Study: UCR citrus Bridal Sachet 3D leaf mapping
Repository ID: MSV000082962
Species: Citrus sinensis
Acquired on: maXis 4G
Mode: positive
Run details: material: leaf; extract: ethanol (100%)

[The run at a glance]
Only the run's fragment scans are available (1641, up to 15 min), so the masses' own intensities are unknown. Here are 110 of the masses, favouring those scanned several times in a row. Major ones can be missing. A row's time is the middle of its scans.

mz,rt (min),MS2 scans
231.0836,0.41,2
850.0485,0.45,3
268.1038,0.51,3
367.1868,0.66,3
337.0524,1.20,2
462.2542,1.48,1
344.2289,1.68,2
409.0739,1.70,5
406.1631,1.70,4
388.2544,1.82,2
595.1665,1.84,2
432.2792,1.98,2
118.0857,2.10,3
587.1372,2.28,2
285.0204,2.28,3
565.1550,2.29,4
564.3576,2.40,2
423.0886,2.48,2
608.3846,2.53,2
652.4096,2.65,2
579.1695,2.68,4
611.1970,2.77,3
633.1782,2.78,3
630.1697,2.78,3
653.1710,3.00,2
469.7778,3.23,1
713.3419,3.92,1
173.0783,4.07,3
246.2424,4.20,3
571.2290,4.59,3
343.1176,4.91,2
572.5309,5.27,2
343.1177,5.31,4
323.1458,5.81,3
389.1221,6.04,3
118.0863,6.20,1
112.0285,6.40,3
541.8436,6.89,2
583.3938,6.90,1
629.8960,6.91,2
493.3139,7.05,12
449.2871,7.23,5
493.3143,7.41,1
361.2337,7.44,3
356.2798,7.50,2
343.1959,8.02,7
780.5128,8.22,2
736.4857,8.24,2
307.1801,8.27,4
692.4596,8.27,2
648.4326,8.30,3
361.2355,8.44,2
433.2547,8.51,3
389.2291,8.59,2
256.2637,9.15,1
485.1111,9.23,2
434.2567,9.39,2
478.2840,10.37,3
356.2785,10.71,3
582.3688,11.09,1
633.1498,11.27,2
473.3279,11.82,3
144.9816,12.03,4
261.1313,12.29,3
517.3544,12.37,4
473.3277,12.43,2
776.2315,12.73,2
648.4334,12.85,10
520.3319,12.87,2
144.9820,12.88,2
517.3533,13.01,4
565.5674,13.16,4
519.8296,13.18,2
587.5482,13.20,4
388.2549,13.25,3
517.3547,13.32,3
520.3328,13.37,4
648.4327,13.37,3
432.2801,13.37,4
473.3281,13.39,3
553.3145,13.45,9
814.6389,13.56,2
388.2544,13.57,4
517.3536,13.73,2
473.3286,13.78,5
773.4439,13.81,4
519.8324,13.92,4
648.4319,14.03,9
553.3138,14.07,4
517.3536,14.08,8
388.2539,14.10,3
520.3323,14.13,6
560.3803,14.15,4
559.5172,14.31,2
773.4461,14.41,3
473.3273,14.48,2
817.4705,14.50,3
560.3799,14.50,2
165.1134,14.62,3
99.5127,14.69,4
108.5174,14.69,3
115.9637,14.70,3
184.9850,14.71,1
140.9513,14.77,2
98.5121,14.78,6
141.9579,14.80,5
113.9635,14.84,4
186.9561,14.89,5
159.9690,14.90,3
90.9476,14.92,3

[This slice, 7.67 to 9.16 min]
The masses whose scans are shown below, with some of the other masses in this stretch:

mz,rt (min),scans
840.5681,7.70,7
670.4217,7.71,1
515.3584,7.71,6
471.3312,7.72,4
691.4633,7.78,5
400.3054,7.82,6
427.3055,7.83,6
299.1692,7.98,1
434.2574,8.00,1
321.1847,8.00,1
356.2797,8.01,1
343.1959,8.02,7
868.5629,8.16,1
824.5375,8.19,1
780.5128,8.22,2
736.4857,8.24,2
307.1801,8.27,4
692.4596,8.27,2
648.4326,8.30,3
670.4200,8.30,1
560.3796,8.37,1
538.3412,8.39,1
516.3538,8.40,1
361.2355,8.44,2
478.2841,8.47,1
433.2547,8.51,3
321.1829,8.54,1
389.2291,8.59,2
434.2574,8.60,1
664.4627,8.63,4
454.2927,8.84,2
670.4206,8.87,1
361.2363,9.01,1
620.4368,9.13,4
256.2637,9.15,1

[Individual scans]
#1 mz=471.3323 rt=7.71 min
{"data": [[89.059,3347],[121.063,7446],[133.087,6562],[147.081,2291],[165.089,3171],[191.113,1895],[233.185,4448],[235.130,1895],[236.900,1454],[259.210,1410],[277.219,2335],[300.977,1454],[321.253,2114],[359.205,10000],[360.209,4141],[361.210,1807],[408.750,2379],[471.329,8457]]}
Tentative composition C26H47O7+. A better scan would help confirm this. Confidence 0.82.
Ranked candidates for C26H46O7 [M+H]+: CC(C)(C)CC(C)(C)c1ccc(OCCOCCOCCOCCOCCOCCO)cc1 15%; CCCCCCCCc1ccc(OCCOCCOCCOCCOCCOCCO)cc1 7%; CCCCCCCCOCCOCCOCCOCCOCCOCCOc1ccccc1 5%; CC(C)CCCCCc1ccccc1OCCOCCOCCOCCOCCOCCO 4%; none of these 69%
Peaks: m/z 121.063 C8H9O+; m/z 147.081 C10H11O+; m/z 359.205 C18H31O7+; m/z 471.329 precursor

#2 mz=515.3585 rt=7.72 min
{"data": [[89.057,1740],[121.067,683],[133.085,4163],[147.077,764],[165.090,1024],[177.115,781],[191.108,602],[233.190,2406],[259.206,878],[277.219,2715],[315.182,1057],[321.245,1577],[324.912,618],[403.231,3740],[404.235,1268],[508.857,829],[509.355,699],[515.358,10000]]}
Tentative composition C28H51O8+.

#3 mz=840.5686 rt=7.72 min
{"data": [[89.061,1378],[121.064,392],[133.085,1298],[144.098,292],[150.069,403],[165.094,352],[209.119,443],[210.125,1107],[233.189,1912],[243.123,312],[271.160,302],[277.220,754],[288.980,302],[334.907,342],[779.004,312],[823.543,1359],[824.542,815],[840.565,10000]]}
Composition C42H82NO15+; not identified further. A better scan would help confirm this. Confidence 0.92.
Peaks: m/z 89.061 C4H9O2+; m/z 121.064 C8H9O+; m/z 210.125 C15H16N+; m/z 243.123 C12H19O5+; m/z 288.980 C9H5O11+; m/z 823.543 C42H79O15+ (loss of NH3); m/z 840.565 precursor

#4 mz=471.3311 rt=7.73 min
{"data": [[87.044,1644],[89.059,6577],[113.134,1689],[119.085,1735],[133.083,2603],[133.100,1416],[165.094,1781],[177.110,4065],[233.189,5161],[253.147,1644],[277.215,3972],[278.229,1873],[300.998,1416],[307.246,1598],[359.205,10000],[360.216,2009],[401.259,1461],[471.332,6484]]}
Tentative composition C26H47O7+. Confidence 0.60.
Ranked candidates for C26H46O7 [M+H]+: CC(C)(C)CC(C)(C)c1ccc(OCCOCCOCCOCCOCCOCCO)cc1 15%; CCCCCCCCc1ccc(OCCOCCOCCOCCOCCOCCO)cc1 14%; CC(C)CCCCCc1ccccc1OCCOCCOCCOCCOCCOCCO 8%; CCCCCCCCOCCOCCOCCOCCOCCOCCOc1ccccc1 8%; none of these 55%
Peaks: m/z 87.044 C4H7O2+; m/z 119.085 C9H11+; m/z 277.215 C18H29O2+; m/z 307.246 C16H35O5+; m/z 359.205 C18H31O7+; m/z 471.332 precursor

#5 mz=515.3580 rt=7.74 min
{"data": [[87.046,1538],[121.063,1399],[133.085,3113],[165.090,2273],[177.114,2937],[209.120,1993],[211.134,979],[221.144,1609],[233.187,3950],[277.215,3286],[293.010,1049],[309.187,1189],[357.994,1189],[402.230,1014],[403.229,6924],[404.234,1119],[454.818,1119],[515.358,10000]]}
Tentative composition C28H51O8+.

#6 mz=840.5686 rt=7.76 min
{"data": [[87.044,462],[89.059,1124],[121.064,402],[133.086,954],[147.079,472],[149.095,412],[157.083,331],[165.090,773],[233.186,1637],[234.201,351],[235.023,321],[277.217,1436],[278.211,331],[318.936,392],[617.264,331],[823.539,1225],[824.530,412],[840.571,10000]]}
Composition C42H82NO15+; not identified further. A better scan would help confirm this. Confidence 0.92.
Peaks: m/z 87.044 C4H7O2+; m/z 89.059 C4H9O2+; m/z 121.064 C8H9O+; m/z 147.079 C10H11O+; m/z 149.095 C10H13O+; m/z 165.090 C10H13O2+; m/z 235.023 C11H7O6+; m/z 277.217 C18H29O2+; m/z 278.211 C17H28NO2+; m/z 823.539 C42H79O15+ (loss of NH3); m/z 824.530 C41H78NO15+ (loss of CH4); m/z 840.571 precursor

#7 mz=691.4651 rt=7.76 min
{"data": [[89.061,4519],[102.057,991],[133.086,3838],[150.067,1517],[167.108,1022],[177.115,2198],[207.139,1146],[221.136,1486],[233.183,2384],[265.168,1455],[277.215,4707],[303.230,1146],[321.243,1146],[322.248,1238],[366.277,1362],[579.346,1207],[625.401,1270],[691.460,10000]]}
Tentative composition C36H67O12+. A better scan would help confirm this.

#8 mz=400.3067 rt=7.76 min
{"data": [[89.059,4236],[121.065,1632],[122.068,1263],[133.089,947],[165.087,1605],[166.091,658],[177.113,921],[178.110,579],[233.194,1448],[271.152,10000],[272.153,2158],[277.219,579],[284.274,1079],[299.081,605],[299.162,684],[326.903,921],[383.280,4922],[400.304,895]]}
Composition C22H42NO5+; not identified further. A better scan would help confirm this. Confidence 0.95.
Peaks: m/z 121.065 C8H9O+; m/z 271.152 C14H23O5+; m/z 383.280 C22H39O5+ (loss of NH3); m/z 400.304 precursor

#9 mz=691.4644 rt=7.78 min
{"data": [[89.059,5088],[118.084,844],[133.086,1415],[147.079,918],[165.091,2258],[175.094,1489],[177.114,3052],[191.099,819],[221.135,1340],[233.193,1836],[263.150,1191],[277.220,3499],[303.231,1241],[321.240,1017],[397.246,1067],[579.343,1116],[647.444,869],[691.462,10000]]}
Tentative composition C36H67O12+. A better scan would help confirm this.

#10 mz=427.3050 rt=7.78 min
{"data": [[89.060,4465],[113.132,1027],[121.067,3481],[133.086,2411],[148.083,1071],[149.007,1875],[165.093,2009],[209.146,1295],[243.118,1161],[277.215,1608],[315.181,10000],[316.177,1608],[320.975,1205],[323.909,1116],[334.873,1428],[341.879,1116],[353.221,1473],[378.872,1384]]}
Tentative composition C24H43O6+. Confidence 0.60.
Ranked candidates for C24H42O6 [M+H]+: CCCCC(CCC)OCCOCCOCCOCCOCCOc1ccccc1 20%; CC(C)(C)CC(C)(C)c1ccc(OCCOCCOCCOCCOCCO)cc1 17%; CCCCCCCCc1ccc(OCCOCCOCCOCCOCCO)cc1 6%; CCCCCCCCOCCOCCOCCOCCOCCOc1ccccc1 5%; CCCCCC(C)(C)c1ccc(OCCOCCOCCOCCOCCO)cc1 3%; none of these 49%
Peaks: m/z 113.132 C8H17+; m/z 149.007 C4H5O6+; m/z 277.215 C18H29O2+; m/z 315.181 C16H27O6+

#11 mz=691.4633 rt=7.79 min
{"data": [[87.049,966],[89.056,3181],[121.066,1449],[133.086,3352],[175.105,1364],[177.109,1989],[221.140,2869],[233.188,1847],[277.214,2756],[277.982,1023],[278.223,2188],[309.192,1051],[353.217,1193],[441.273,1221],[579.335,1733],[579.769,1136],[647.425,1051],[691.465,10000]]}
Tentative composition C36H67O12+. A better scan would help confirm this.

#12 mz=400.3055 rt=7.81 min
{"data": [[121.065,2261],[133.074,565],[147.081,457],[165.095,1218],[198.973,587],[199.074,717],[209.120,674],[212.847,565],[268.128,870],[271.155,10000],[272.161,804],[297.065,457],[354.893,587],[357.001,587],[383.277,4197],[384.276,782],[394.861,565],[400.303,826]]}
Tentatively Triton X-45(n=4), CC(C)(C)CC(C)(C)c1ccc(OCCOCCOCCOCCO)cc1 (C22H38O5, [M+NH4]+). Confidence 0.66.
Ranked candidates for C22H38O5 [M+NH4]+: Triton X-45(n=4), CC(C)(C)CC(C)(C)c1ccc(OCCOCCOCCOCCO)cc1 66%; none of these 34%
Peaks: m/z 121.065 C8H9O+; m/z 147.081 C10H11O+; m/z 271.155 C14H23O5+; m/z 383.277 C22H39O5+ (loss of NH3); m/z 384.276 C21H38NO5+ (loss of CH4); m/z 400.303 precursor

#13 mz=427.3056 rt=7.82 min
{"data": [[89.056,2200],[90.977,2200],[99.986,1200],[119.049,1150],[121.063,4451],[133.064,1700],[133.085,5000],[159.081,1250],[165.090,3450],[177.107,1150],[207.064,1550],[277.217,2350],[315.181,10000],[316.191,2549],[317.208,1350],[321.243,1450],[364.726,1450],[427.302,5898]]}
Tentative composition C24H43O6+. Confidence 0.56.
Ranked candidates for C24H42O6 [M+H]+: CCCCC(CCC)OCCOCCOCCOCCOCCOc1ccccc1 19%; CC(C)(C)CC(C)(C)c1ccc(OCCOCCOCCOCCOCCO)cc1 11%; CCCCCCCCc1ccc(OCCOCCOCCOCCOCCO)cc1 7%; CCCCCC(C)(C)c1ccc(OCCOCCOCCOCCOCCO)cc1 4%; CCCCCCCCc1ccccc1OCCOCCOCCOCCOCCO 4%; none of these 55%
Peaks: m/z 119.049 C8H7O+; m/z 133.064 C9H9O+; m/z 159.081 C11H11O+; m/z 165.090 C10H13O2+; m/z 207.064 C11H11O4+; m/z 277.217 C18H29O2+; m/z 315.181 C16H27O6+; m/z 321.243 C20H33O3+; m/z 427.302 precursor

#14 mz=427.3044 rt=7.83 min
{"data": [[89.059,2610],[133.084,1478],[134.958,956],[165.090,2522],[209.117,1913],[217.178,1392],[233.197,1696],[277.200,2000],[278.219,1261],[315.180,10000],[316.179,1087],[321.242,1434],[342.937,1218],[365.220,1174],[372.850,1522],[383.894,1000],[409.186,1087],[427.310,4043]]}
Tentatively CC(C)(C)CC(C)(C)c1ccc(OCCOCCOCCOCCOCCO)cc1 (C24H42O6, [M+H]+). Confidence 0.68. Class: Benzene and substituted derivatives. A better scan would help confirm this.
Ranked candidates for C24H42O6 [M+H]+: CC(C)(C)CC(C)(C)c1ccc(OCCOCCOCCOCCOCCO)cc1 68%; none of these 32%
Peaks: m/z 165.090 C10H13O2+; m/z 209.117 C12H17O3+; m/z 217.178 C12H25O3+; m/z 277.200 C14H29O5+; m/z 315.180 C16H27O6+; m/z 321.242 C20H33O3+

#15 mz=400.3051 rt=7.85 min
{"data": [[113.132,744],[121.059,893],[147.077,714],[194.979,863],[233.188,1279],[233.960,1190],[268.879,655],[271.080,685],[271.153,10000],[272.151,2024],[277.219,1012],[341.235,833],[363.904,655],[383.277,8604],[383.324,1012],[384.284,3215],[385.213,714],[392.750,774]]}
Composition C22H42NO5+; not identified further. A better scan would help confirm this. Confidence 0.92.
Peaks: m/z 113.132 C8H17+; m/z 271.153 C14H23O5+; m/z 272.151 C13H22NO5+; m/z 383.277 C22H39O5+ (loss of NH3)

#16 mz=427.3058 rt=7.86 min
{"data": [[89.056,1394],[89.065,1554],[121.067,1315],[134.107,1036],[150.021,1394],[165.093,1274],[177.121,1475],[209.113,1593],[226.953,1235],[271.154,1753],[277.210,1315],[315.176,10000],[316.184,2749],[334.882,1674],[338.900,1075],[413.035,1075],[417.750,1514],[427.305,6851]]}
Composition C24H43O6+; not identified further. A better scan would help confirm this.

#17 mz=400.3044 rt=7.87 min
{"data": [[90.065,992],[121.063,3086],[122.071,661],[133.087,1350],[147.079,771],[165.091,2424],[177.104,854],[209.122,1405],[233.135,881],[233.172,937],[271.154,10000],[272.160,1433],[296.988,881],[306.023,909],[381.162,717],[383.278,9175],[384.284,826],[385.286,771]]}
Tentatively Triton X-45(n=4), CC(C)(C)CC(C)(C)c1ccc(OCCOCCOCCOCCO)cc1 (C22H38O5, [M+NH4]+). Confidence 0.66. Class: Benzene and substituted derivatives.
Ranked candidates for C22H38O5 [M+NH4]+: Triton X-45(n=4), CC(C)(C)CC(C)(C)c1ccc(OCCOCCOCCOCCO)cc1 66%; none of these 34%
Peaks: m/z 121.063 C8H9O+; m/z 147.079 C10H11O+; m/z 165.091 C10H13O2+; m/z 233.172 C12H25O4+; m/z 271.154 C14H23O5+; m/z 383.278 C22H39O5+ (loss of NH3)

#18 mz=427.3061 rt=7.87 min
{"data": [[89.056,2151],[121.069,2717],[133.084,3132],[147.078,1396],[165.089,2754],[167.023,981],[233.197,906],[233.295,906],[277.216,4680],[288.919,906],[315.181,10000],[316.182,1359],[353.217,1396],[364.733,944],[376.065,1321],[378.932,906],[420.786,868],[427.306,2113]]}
Tentatively CC(C)(C)CC(C)(C)c1ccc(OCCOCCOCCOCCOCCO)cc1 (C24H42O6, [M+H]+). A better scan would help confirm this. Confidence 0.68.
Ranked candidates for C24H42O6 [M+H]+: CC(C)(C)CC(C)(C)c1ccc(OCCOCCOCCOCCOCCO)cc1 68%; none of these 32%
Peaks: m/z 165.089 C10H13O2+; m/z 277.216 C18H29O2+; m/z 315.181 C16H27O6+; m/z 427.306 precursor

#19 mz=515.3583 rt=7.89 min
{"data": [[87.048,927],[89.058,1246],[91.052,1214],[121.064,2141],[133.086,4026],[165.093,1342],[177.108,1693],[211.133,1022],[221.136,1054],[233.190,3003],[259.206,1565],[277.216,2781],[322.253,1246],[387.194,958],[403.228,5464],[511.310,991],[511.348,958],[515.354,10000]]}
Tentative composition C28H51O8+. Confidence 0.60.
Ranked candidates for C28H50O8 [M+H]+: CC(C)(C)CC(C)(C)c1ccc(OCCOCCOCCOCCOCCOCCOCCO)cc1 37%; CCCCCCCCc1ccc(OCCOCCOCCOCCOCCOCCOCCO)cc1 7%; none of these 56%
Peaks: m/z 121.064 C8H9O+; m/z 211.133 C12H19O3+; m/z 259.206 C18H27O+; m/z 277.216 C18H29O2+; m/z 403.228 C20H35O8+; m/z 515.354 precursor

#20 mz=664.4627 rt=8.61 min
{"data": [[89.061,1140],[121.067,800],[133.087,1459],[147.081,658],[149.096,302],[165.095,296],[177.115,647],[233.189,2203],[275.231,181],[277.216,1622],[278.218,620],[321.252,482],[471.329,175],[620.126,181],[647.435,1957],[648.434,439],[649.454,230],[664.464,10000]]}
Composition C34H66NO11+; not identified further. Confidence 0.99. Class: Benzene and substituted derivatives.
Peaks: m/z 89.061 C4H9O2+; m/z 147.081 C10H11O+; m/z 149.096 C10H13O+; m/z 277.216 C18H29O2+; m/z 471.329 C26H47O7+; m/z 647.435 C34H63O11+ (loss of NH3); m/z 648.434 C33H62NO11+ (loss of CH4); m/z 664.464 precursor

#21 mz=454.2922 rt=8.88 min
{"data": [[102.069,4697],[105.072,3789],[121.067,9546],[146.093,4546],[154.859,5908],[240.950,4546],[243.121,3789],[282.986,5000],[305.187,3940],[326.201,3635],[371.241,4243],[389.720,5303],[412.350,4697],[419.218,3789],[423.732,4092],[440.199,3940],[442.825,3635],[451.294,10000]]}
lysophosphatidylethanolamine; LPE 16:0; C21H44NO7P; [M+H]+.
Peaks: m/z 305.187 C15H30O4P+

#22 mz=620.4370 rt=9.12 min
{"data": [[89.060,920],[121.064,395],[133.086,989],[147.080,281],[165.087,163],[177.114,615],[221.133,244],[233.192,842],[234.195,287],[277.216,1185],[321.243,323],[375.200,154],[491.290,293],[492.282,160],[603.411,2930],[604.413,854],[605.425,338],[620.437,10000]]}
Composition C32H62NO10+; not identified further. Confidence 0.99.
Peaks: m/z 89.060 C4H9O2+; m/z 121.064 C8H9O+; m/z 147.080 C10H11O+; m/z 221.133 C17H17+; m/z 277.216 C18H29O2+; m/z 321.243 C20H33O3+; m/z 375.200 C18H31O8+; m/z 492.282 C23H42NO10+; m/z 603.411 C32H59O10+ (loss of NH3); m/z 620.437 precursor

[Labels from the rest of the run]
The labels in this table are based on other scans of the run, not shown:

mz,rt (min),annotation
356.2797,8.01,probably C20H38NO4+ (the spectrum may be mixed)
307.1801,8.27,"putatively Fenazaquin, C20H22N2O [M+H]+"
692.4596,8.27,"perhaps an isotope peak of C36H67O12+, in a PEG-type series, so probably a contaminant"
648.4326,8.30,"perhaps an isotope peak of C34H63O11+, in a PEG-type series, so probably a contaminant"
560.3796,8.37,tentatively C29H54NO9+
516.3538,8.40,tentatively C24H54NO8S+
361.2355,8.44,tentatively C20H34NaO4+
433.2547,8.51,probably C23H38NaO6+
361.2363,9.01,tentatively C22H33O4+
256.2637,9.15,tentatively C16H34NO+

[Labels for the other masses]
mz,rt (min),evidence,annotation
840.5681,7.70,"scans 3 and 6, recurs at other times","probably C42H82NO15+ (perhaps background, or a peak's tail)"
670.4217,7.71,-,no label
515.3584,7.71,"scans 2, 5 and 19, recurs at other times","tentatively C28H51O8+ (perhaps background, or a peak's tail)"
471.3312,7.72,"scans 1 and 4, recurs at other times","tentatively C26H47O7+ (perhaps background, or a peak's tail)"
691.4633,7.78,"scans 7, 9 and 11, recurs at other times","tentatively C36H67O12+ (perhaps background, or a peak's tail)"
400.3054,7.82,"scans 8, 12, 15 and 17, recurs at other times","tentatively Triton X-45(n=4), C22H38O5 [M+NH4]+, usually a lab contaminant (perhaps background, or a peak's tail)"
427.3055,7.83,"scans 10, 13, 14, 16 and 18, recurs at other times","tentatively CC(C)(C)CC(C)(C)c1ccc(OCCOCCOCCOCCOCCO)cc1, C24H42O6 [M+H]+, usually a lab contaminant (perhaps background, or a peak's tail)"
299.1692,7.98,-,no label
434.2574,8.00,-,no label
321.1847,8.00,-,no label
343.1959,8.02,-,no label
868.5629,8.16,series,"probably an ethoxylated polymer, in a series 44.026 Da apart in neutral mass"
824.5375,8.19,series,"probably an ethoxylated polymer, in a series 44.026 Da apart in neutral mass"
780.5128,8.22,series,"probably an ethoxylated polymer, in a series 44.026 Da apart in neutral mass"
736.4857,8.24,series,"probably an ethoxylated polymer, in a series 44.026 Da apart in neutral mass"
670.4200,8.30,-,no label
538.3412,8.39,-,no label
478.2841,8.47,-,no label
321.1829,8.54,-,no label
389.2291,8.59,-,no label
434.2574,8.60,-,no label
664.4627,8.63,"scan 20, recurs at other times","C34H66NO11+ (perhaps background, or a peak's tail)"
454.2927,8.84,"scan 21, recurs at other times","LPE 16:0, C21H44NO7P [M+H]+ (perhaps background, or a peak's tail)"
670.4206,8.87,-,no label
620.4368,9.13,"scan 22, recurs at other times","C32H62NO10+ (perhaps background, or a peak's tail)"